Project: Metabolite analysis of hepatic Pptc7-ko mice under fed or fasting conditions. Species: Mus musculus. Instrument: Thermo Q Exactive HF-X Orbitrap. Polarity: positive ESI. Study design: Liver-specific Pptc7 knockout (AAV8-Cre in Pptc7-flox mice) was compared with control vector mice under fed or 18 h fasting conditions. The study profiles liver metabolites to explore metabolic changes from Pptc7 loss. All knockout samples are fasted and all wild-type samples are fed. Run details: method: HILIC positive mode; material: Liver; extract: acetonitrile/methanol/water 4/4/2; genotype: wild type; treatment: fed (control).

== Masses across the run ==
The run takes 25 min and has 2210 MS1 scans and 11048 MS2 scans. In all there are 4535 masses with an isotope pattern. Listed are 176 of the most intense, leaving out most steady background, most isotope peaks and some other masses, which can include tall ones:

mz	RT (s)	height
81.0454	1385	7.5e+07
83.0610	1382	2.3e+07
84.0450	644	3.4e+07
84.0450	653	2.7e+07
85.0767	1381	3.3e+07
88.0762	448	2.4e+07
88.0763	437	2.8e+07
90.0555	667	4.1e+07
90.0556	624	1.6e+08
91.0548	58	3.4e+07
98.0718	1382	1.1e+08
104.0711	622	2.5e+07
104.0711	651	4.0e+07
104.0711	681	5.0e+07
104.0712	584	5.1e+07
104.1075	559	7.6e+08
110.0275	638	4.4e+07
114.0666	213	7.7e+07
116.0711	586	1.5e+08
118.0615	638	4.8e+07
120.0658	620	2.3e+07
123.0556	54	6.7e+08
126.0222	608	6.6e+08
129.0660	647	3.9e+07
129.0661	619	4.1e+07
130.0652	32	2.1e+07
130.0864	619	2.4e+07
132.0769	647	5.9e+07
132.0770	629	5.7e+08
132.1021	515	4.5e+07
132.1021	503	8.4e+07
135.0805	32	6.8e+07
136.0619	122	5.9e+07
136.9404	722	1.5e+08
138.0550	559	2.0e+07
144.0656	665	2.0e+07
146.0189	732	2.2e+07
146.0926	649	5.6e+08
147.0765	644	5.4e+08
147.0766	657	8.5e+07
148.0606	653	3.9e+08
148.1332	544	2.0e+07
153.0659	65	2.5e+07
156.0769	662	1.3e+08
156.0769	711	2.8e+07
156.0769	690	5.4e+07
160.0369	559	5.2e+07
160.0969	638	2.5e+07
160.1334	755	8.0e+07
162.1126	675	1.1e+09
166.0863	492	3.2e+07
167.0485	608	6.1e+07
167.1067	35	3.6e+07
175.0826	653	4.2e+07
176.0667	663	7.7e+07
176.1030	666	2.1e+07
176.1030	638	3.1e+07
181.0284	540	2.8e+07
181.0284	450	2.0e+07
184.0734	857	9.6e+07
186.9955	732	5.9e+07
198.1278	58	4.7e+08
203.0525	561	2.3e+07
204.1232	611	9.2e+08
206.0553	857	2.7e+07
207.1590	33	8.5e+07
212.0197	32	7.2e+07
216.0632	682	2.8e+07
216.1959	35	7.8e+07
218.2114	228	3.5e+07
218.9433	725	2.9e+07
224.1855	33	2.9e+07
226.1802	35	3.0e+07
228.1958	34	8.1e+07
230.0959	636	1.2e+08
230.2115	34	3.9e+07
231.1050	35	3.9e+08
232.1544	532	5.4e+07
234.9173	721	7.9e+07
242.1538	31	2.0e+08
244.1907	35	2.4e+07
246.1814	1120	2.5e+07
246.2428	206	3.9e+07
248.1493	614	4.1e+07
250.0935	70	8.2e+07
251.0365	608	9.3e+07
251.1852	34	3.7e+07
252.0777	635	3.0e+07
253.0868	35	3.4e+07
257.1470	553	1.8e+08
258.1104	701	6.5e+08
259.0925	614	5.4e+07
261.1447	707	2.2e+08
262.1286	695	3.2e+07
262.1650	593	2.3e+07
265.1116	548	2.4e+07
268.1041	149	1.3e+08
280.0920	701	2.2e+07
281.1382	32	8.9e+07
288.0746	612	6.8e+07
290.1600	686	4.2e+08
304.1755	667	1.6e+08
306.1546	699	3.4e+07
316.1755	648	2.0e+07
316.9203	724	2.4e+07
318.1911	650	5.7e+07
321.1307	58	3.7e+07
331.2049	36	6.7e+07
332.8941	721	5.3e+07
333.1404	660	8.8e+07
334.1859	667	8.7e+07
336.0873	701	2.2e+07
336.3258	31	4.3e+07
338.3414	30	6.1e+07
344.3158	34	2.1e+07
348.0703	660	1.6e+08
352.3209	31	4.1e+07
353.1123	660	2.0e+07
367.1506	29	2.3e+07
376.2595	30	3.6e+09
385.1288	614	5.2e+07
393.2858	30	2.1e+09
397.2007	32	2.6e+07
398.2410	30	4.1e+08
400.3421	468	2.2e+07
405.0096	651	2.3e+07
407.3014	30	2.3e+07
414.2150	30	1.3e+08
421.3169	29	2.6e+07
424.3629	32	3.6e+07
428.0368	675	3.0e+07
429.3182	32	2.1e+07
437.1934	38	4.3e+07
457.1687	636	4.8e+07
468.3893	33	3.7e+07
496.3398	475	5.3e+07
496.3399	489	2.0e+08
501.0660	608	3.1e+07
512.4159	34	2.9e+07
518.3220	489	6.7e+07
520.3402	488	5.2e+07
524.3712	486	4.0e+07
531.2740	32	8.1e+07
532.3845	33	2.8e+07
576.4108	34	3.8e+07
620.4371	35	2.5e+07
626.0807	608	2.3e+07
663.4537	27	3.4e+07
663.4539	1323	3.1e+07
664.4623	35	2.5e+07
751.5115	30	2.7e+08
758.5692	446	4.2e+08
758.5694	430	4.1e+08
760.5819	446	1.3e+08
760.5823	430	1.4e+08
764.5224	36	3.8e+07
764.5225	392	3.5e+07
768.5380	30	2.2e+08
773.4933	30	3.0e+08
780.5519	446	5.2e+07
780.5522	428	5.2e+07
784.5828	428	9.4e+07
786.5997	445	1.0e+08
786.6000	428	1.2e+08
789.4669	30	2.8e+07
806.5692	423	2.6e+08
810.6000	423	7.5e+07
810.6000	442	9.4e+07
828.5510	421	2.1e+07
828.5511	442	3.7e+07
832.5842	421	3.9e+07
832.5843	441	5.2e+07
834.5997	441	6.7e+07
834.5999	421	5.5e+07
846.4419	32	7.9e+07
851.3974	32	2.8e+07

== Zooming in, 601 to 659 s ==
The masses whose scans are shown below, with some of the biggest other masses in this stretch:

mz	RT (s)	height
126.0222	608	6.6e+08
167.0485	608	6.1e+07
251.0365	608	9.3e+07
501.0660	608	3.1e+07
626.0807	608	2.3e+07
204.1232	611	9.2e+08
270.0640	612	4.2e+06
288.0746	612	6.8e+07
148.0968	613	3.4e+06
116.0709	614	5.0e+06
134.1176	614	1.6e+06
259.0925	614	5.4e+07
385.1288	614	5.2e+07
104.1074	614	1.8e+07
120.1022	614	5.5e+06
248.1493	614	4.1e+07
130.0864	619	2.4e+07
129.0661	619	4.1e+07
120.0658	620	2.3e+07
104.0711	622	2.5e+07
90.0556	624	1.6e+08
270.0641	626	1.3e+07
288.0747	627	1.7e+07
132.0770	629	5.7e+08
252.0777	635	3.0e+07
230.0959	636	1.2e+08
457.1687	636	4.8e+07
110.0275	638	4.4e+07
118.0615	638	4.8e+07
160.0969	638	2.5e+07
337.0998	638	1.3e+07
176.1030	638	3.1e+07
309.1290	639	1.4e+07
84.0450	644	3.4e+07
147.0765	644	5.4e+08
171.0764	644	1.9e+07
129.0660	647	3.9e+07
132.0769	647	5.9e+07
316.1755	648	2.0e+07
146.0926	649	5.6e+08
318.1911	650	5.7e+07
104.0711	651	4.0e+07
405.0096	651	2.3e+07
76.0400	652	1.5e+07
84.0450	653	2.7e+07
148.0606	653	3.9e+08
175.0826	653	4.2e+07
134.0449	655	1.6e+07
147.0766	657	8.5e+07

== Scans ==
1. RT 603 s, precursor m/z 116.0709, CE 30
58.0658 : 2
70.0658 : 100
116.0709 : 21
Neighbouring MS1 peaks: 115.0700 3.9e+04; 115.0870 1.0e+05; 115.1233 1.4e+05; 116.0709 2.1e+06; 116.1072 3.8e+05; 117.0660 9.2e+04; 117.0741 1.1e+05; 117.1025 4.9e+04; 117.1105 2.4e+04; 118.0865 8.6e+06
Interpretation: [M+H]+ of C5H9NO2, probably Proline, O=C(O)C1CCCN1. Estimated probability 0.75.
Structure candidates for C5H9NO2 [M+H]+, most likely first: 75% Proline, O=C(O)C1CCCN1; 25% none of these
Peak assignments: 70.0658 C4H8N+ pyrrolinium (proline/pyrrolidine immonium); 116.0709 precursor

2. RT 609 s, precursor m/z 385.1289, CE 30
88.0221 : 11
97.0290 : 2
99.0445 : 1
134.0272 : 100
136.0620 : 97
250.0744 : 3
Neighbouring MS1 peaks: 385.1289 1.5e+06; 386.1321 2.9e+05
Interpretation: Putatively S-adenosylhomocysteine (C14H20N6O5S, [M+H]+): Nc1ncnc2c1ncn2C1OC(CSCCC(N)C(=O)O)C(O)C1O.
Peak assignments: 88.0221 C3H6NS+; 97.0290 C5H5O2+; 99.0445 C5H7O2+; 134.0272 C4H8NO2S+ (*SCCC(N)C(=O)O); 136.0620 C5H6N5+ protonated adenine; 250.0744 C9H16NO5S+ (*C1OC(CSCCC(N)C(=O)O)C(O)C1O)

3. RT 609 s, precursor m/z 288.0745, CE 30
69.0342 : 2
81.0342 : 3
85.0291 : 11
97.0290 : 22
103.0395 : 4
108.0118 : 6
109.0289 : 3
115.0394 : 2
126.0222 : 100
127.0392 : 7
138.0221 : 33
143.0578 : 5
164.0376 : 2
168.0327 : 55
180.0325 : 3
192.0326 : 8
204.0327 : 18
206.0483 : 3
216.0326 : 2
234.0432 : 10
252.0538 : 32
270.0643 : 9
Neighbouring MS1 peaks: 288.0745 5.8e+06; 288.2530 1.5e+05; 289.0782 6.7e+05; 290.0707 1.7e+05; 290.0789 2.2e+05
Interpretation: Level 3: related to the [M+H]+ ion of a known compound, O=S(=O)(O)CCNCC(O)C(O)C(O)CO, with +CO (+27.9949 Da). Ion C8H18NO8S+, neutral C8H17NO8S. The scaffold is a hypothesis.
Peak assignments: 69.0342 C4H5O+; 81.0342 C5H5O+; 97.0290 C5H5O2+; 108.0118 C2H6NO2S+ (C6H12O6 lost); 109.0289 C6H5O2+; 126.0222 C2H8NO3S+ (C6H10O5 lost); 127.0392 C6H7O3+; 138.0221 C3H8NO3S+ (C5H10O5 lost); 164.0376 C5H10NO3S+ (C3H8O5 lost); 168.0327 C4H10NO4S+ (C4H8O4 lost); 180.0325 C5H10NO4S+ (C3H8O4 lost); 192.0326 C6H10NO4S+; 204.0327 C7H10NO4S+; 206.0483 C7H12NO4S+; 216.0326 C8H10NO4S+; 234.0432 C8H12NO5S+ (3 H2O lost); 252.0538 C8H14NO6S+ (2 H2O lost); 270.0643 C8H16NO7S+ (H2O lost)

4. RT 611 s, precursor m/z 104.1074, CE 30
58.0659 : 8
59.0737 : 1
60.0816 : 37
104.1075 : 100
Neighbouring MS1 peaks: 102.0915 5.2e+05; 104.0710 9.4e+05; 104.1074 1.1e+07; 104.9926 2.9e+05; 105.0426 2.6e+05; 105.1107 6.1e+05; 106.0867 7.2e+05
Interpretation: Choline, C[N+](C)(C)CCO; C5H14NO, [M]+. No standard was run. Estimated probability 0.93. Likely class: Organonitrogen compounds.
Structure candidates for C5H14NO [M]+, most likely first: 93% Choline, C[N+](C)(C)CCO; 7% none of these
Peak assignments: 58.0659 C3H8N+ dimethyliminium; 60.0816 C3H10N+ protonated trimethylamine; 104.1075 precursor

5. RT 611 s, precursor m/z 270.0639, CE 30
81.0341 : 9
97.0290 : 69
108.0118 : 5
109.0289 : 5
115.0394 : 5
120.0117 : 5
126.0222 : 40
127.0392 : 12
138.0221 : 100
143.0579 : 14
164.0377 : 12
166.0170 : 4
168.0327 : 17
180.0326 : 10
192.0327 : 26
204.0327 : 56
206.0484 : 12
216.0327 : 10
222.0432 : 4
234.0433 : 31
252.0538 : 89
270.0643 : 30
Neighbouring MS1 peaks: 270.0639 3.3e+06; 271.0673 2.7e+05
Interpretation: Elutes with scan 3, and together they fit one molecule, C8H17NO8S, as [M+H]+ there and [M+H-H2O]+ here. The ion is then C8H16NO7S+.
Peak assignments: 81.0341 C5H5O+; 97.0290 C5H5O2+; 108.0118 C2H6NO2S+ (C6H10O5 lost); 109.0289 C6H5O2+; 115.0394 C5H7O3+ (C3H9NO4S lost); 120.0117 C3H6NO2S+ (C5H10O5 lost); 126.0222 C2H8NO3S+ (C6H8O4 lost); 127.0392 C6H7O3+; 138.0221 C3H8NO3S+ (C5H8O4 lost); 164.0377 C5H10NO3S+ (C3H6O4 lost); 166.0170 C4H8NO4S+ (C4H8O3 lost); 168.0327 C4H10NO4S+ (C4H6O3 lost); 180.0326 C5H10NO4S+ (C3H6O3 lost); 192.0327 C6H10NO4S+ (C2H6O3 lost); 204.0327 C7H10NO4S+; 206.0484 C7H12NO4S+ (CH2O2 + H2O lost); 216.0327 C8H10NO4S+ (3 H2O lost); 222.0432 C7H12NO5S+ (CH4O2 lost); 234.0433 C8H12NO5S+ (2 H2O lost); 252.0538 C8H14NO6S+ (H2O lost); 270.0643 precursor

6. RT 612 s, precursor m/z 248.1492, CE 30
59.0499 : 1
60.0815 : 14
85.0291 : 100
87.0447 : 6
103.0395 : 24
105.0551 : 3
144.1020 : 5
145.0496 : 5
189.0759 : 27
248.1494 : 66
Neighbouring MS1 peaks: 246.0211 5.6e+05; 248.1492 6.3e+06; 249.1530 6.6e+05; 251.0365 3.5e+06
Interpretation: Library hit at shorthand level: CAR 4:0;O | C11H21NO5 | [M+H]+.
Peak assignments: 60.0815 C3H10N+ (C8H12O5 lost); 85.0291 C4H5O2+ (C7H17NO3 lost); 103.0395 C4H7O3+ (C7H15NO2 lost); 144.1020 C7H14NO2+ (C4H8O3 lost); 189.0759 C8H13O5+ (C3H9N lost); 248.1494 precursor

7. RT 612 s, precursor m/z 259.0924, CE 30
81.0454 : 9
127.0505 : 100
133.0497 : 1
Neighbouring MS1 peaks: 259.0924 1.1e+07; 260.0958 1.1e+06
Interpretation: Likely formula C10H14N2O6 ([M+H]+, ion C10H15N2O6+). Estimated probability 0.97.
Structure candidates for C10H14N2O6 [M+H]+, most likely first: 45% Imidazoleacetic acid riboside, O=C(O)Cc1cn(C2OC(CO)C(O)C2O)cn1; 55% none of these
Peak assignments: 81.0454 C4H5N2+ (C6H10O6 lost); 127.0505 C5H7N2O2+ (C5H8O4 lost)

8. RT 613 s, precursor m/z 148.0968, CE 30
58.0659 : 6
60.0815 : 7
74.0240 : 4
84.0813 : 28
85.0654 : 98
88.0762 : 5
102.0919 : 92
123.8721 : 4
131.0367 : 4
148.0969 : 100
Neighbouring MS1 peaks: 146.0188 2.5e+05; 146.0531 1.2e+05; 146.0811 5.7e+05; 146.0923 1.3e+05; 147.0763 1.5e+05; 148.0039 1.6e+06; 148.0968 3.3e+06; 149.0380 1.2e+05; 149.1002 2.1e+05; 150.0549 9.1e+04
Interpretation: The ion is C6H14NO3+. Estimated probability 1.00.
Peak assignments: 58.0659 C3H8N+ (C3H6O3 lost); 60.0815 C3H10N+ (C3H4O3 lost); 84.0813 C5H10N+ (CH2O2 + H2O lost); 85.0654 C5H9O+ (CH5NO2 lost); 88.0762 C4H10NO+ (C2H4O2 lost); 102.0919 C5H12NO+ (CH2O2 lost); 148.0969 precursor

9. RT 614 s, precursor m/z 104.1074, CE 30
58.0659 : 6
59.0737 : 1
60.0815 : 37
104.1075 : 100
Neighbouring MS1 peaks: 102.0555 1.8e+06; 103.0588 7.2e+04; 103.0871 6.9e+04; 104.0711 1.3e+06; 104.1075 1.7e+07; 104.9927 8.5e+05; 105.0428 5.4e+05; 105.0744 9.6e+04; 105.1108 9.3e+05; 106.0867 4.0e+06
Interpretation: Choline, C[N+](C)(C)CCO; C5H14NO, [M]+. No standard was run. Estimated probability 0.93. Likely class: Organonitrogen compounds.
Structure candidates for C5H14NO [M]+, most likely first: 93% Choline, C[N+](C)(C)CCO; 7% none of these
Peak assignments: 58.0659 C3H8N+ dimethyliminium; 60.0815 C3H10N+ protonated trimethylamine; 104.1075 precursor

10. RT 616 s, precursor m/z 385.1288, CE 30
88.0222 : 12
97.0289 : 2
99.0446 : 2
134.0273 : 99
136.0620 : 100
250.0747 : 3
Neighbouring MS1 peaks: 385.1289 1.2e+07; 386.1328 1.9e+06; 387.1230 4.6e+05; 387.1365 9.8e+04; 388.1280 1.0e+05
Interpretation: Putatively S-adenosylhomocysteine (C14H20N6O5S, [M+H]+): Nc1ncnc2c1ncn2C1OC(CSCCC(N)C(=O)O)C(O)C1O. Class: Nucleosides, nucleotides, and analogues / 5-deoxyribonucleosides.
Peak assignments: 88.0222 C3H6NS+; 97.0289 C5H5O2+; 99.0446 C5H7O2+; 134.0273 C4H8NO2S+ (*SCCC(N)C(=O)O); 136.0620 C5H6N5+ protonated adenine; 250.0747 C9H16NO5S+ (*C1OC(CSCCC(N)C(=O)O)C(O)C1O)

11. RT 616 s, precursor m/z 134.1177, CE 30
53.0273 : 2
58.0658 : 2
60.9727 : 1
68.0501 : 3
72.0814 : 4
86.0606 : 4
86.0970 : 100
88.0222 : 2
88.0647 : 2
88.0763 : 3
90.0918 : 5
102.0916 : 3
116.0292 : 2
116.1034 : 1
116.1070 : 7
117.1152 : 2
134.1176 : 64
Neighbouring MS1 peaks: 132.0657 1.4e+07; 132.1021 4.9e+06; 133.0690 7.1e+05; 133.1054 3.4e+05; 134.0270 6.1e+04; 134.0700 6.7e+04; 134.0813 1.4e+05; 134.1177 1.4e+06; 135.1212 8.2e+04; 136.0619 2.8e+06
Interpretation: The ion is C6H16NO2+. Estimated probability 1.00.
Peak assignments: 72.0814 C4H10N+ (C2H6O2 lost); 86.0970 C5H12N+ (CH4O2 lost); 90.0918 C4H12NO+ (C2H4O lost); 116.1070 C6H14NO+ (H2O lost); 134.1176 precursor

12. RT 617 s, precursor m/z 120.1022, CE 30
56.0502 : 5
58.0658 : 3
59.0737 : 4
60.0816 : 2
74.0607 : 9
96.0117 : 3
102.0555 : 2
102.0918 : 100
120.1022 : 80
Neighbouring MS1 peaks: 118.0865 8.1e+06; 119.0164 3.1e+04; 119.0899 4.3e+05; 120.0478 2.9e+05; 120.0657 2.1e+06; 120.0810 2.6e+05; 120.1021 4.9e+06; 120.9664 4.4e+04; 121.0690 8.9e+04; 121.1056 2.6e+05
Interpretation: The ion is C5H14NO2+. Estimated probability 1.00.
Structure candidates for C5H13NO2 [M+H]+, most likely first: 47% 1-hydroxy-2-(trimethylazaniumyl)ethanolate, C[N+](C)(C)CC([O-])O; 53% none of these
Peak assignments: 56.0502 C3H6N+; 74.0607 C3H8NO+ (C2H6O lost); 102.0918 C5H12NO+ (H2O lost); 120.1022 precursor

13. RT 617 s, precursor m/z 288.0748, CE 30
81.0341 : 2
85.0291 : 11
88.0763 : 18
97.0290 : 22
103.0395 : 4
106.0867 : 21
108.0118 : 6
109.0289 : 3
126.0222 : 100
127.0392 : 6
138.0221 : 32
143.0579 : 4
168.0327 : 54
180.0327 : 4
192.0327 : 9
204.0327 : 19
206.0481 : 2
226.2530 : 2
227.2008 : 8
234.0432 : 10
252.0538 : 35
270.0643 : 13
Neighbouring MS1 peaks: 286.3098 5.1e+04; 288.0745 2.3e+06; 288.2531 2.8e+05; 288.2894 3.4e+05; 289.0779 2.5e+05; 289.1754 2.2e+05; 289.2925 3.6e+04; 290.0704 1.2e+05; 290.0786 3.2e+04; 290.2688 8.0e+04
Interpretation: Likely formula C8H17NO8S ([M+H]+, ion C8H18NO8S+). Estimated probability 0.97.
Structure candidates for C8H17NO8S [M+H]+, most likely first: 24% O=C(CNCCS(=O)(=O)O)C(O)C(O)C(O)CO; 12% O=CC(NCCS(=O)(=O)O)C(O)C(O)C(O)CO (in silico); 64% none of these
Peak assignments: 85.0291 C4H5O2+; 88.0763 C4H10NO+ (C4H8O7S lost); 97.0290 C5H5O2+; 106.0867 C4H12NO2+ (C4H6O6S lost); 108.0118 C2H6NO2S+ (C6H12O6 lost); 126.0222 C2H8NO3S+ (C6H10O5 lost); 127.0392 C6H7O3+; 138.0221 C3H8NO3S+ (C5H10O5 lost); 168.0327 C4H10NO4S+ (C4H8O4 lost); 180.0327 C5H10NO4S+ (C3H8O4 lost); 192.0327 C6H10NO4S+; 204.0327 C7H10NO4S+; 234.0432 C8H12NO5S+ (3 H2O lost); 252.0538 C8H14NO6S+ (2 H2O lost); 270.0643 C8H16NO7S+ (H2O lost)

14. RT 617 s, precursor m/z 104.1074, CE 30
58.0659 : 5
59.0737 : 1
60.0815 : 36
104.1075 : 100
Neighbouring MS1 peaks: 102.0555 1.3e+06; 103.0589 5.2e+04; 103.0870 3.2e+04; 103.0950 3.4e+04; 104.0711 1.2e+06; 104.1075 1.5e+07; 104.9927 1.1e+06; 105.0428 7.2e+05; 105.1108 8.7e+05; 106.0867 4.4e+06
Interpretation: Choline, C[N+](C)(C)CCO; C5H14NO, [M]+. No standard was run. Estimated probability 0.93.
Structure candidates for C5H14NO [M]+, most likely first: 93% Choline, C[N+](C)(C)CCO; 7% none of these
Peak assignments: 58.0659 C3H8N+ dimethyliminium; 60.0815 C3H10N+ protonated trimethylamine; 104.1075 precursor

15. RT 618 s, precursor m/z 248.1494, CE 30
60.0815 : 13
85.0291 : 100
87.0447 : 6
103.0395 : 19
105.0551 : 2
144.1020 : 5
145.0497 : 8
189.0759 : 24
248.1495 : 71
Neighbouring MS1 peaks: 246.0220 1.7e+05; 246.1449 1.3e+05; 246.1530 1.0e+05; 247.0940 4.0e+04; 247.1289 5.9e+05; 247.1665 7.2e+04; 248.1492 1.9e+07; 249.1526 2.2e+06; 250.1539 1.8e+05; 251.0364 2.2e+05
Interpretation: CAR 4:0;O, C11H21NO5, [M+H]+ (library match).
Peak assignments: 60.0815 C3H10N+ (C8H12O5 lost); 85.0291 C4H5O2+ (C7H17NO3 lost); 103.0395 C4H7O3+ (C7H15NO2 lost); 144.1020 C7H14NO2+ (C4H8O3 lost); 189.0759 C8H13O5+ (C3H9N lost); 248.1495 precursor

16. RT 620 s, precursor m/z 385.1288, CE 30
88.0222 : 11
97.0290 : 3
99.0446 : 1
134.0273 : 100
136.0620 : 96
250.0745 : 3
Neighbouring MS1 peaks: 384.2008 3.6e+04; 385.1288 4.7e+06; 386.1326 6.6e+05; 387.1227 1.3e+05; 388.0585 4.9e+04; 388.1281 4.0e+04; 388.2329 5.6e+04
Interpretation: Level 2: S-adenosylhomocysteine | C14H20N6O5S | [M+H]+ | Nc1ncnc2c1ncn2C1OC(CSCCC(N)C(=O)O)C(O)C1O Regioisomers cannot be ruled out by MS2.
Peak assignments: 88.0222 C3H6NS+; 97.0290 C5H5O2+; 99.0446 C5H7O2+; 134.0273 C4H8NO2S+ (*SCCC(N)C(=O)O); 136.0620 C5H6N5+ protonated adenine; 250.0745 C9H16NO5S+ (*C1OC(CSCCC(N)C(=O)O)C(O)C1O)

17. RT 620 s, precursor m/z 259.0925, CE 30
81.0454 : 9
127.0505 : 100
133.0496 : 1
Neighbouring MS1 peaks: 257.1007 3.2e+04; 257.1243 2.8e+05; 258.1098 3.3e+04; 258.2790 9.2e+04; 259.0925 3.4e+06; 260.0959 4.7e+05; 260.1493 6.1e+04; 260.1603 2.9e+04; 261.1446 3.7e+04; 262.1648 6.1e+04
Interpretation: Likely formula C10H14N2O6 ([M+H]+, ion C10H15N2O6+). Estimated probability 0.97.
Structure candidates for C10H14N2O6 [M+H]+, most likely first: 45% Imidazoleacetic acid riboside, O=C(O)Cc1cn(C2OC(CO)C(O)C2O)cn1; 55% none of these
Peak assignments: 81.0454 C4H5N2+ (C6H10O6 lost); 127.0505 C5H7N2O2+ (C5H8O4 lost)

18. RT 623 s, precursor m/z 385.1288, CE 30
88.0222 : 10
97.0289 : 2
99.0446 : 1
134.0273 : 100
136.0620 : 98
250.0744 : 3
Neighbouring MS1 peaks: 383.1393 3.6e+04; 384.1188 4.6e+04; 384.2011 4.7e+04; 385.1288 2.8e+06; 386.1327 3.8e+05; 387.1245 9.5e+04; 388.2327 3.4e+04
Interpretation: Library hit: S-adenosylhomocysteine; C14H20N6O5S; [M+H]+; Nc1ncnc2c1ncn2C1OC(CSCCC(N)C(=O)O)C(O)C1O.
Peak assignments: 88.0222 C3H6NS+; 97.0289 C5H5O2+; 99.0446 C5H7O2+; 134.0273 C4H8NO2S+ (*SCCC(N)C(=O)O); 136.0620 C5H6N5+ protonated adenine; 250.0744 C9H16NO5S+ (*C1OC(CSCCC(N)C(=O)O)C(O)C1O)

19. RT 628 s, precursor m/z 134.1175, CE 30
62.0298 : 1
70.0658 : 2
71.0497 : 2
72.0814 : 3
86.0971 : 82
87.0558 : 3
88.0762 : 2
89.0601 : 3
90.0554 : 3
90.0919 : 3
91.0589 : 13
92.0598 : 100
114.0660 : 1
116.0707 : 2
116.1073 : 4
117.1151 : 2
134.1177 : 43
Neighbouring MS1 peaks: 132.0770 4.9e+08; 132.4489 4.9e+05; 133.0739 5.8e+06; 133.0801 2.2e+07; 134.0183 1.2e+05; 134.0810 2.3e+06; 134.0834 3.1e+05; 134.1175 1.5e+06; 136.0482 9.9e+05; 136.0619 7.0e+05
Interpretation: The ion is C6H16NO2+. The spectrum may be mixed.

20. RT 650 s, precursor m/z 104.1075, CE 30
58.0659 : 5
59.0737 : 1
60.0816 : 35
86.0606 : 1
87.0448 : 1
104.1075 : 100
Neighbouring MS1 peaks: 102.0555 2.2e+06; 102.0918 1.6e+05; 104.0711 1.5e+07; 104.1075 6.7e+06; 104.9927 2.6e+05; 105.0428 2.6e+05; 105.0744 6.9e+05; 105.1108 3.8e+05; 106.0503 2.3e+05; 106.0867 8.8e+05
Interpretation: Choline, C[N+](C)(C)CCO; C5H14NO, [M]+. No standard was run. Estimated probability 0.93.
Structure candidates for C5H14NO [M]+, most likely first: 93% Choline, C[N+](C)(C)CCO; 7% none of these
Peak assignments: 58.0659 C3H8N+ dimethyliminium; 60.0816 C3H10N+ protonated trimethylamine; 104.1075 precursor

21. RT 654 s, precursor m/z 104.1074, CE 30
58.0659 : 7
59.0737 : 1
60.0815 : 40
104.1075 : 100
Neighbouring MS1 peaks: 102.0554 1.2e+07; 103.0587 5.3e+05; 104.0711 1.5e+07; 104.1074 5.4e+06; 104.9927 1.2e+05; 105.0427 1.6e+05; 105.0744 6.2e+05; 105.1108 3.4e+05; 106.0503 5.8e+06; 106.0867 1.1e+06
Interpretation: Choline, C[N+](C)(C)CCO; C5H14NO, [M]+. No standard was run. Estimated probability 0.93. Likely class: Organonitrogen compounds.
Structure candidates for C5H14NO [M]+, most likely first: 93% Choline, C[N+](C)(C)CCO; 7% none of these
Peak assignments: 58.0659 C3H8N+ dimethyliminium; 60.0815 C3H10N+ protonated trimethylamine; 104.1075 precursor

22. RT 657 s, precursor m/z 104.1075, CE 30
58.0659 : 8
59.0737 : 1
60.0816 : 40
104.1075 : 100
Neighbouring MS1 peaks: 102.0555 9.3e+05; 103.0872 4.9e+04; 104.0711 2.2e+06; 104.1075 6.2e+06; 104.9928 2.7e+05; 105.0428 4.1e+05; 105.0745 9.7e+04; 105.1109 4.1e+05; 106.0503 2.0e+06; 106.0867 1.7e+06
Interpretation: Choline, C[N+](C)(C)CCO; C5H14NO, [M]+. No standard was run. Estimated probability 0.93.
Structure candidates for C5H14NO [M]+, most likely first: 93% Choline, C[N+](C)(C)CCO; 7% none of these
Peak assignments: 58.0659 C3H8N+ dimethyliminium; 60.0816 C3H10N+ protonated trimethylamine; 104.1075 precursor

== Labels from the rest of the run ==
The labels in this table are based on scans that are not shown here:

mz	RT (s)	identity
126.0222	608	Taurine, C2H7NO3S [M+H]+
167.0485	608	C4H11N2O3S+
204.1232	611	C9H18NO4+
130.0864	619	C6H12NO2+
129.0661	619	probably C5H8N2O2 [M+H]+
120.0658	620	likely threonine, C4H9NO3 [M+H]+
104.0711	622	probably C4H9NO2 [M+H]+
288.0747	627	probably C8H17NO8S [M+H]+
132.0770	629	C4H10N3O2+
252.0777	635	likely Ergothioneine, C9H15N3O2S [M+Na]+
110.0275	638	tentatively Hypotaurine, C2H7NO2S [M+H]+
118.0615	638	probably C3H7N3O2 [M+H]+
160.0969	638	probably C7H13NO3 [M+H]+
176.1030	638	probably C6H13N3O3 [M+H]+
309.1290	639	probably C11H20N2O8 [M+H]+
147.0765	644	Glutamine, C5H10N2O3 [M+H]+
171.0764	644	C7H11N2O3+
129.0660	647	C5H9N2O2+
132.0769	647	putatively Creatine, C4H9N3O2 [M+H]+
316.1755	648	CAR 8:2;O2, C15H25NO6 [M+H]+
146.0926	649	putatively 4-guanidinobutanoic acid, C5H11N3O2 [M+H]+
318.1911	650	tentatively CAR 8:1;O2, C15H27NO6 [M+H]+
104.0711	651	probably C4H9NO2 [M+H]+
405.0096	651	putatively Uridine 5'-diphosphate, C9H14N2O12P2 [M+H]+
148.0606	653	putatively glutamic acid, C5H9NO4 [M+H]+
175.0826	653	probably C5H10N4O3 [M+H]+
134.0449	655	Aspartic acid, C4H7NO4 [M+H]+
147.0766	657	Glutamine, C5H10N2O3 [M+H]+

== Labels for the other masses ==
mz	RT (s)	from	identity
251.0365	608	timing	probably [2M+H]+ of the molecule that gives 126.0222 (Taurine)
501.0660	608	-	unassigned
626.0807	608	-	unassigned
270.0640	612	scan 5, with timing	probably [M+H-H2O]+ of the molecule that gives 288.0746 (C8H17NO8S)
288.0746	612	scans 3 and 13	probably C8H17NO8S [M+H]+
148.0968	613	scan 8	C6H14NO3+
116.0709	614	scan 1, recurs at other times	likely Proline, C5H9NO2 [M+H]+ (perhaps background, or a peak's tail)
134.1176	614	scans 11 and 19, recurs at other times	C6H16NO2+ (perhaps background, or a peak's tail)
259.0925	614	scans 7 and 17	probably C10H14N2O6 [M+H]+
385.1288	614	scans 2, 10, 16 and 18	putatively S-adenosylhomocysteine, C14H20N6O5S [M+H]+
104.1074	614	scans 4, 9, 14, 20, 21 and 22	Choline, C5H14NO [M]+
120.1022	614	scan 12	C5H14NO2+
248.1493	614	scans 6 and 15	putatively CAR 4:0;O, C11H21NO5 [M+H]+
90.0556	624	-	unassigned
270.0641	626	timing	probably [M+H-H2O]+ of the molecule that gives 288.0747 (C8H17NO8S)
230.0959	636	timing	probably [M+H]+ of the molecule that gives 252.0777 (likely Ergothioneine)
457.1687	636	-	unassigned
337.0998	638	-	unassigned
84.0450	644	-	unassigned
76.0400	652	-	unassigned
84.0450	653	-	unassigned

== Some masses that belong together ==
- At 608 s, 2 masses probably come from one molecule, Taurine (C2H7NO3S): 126.0222 [M+H]+ and 251.0365 [2M+H]+.
- At 612 s, 2 masses probably come from one molecule, C8H17NO8S: 288.0746 [M+H]+ and 270.0640 [M+H-H2O]+.
- At 627 s, 2 masses probably come from one molecule, C8H17NO8S: 288.0747 [M+H]+ and 270.0641 [M+H-H2O]+.
- At 635 s, 2 masses probably come from one molecule, likely Ergothioneine (C9H15N3O2S): 252.0777 [M+Na]+ and 230.0959 [M+H]+.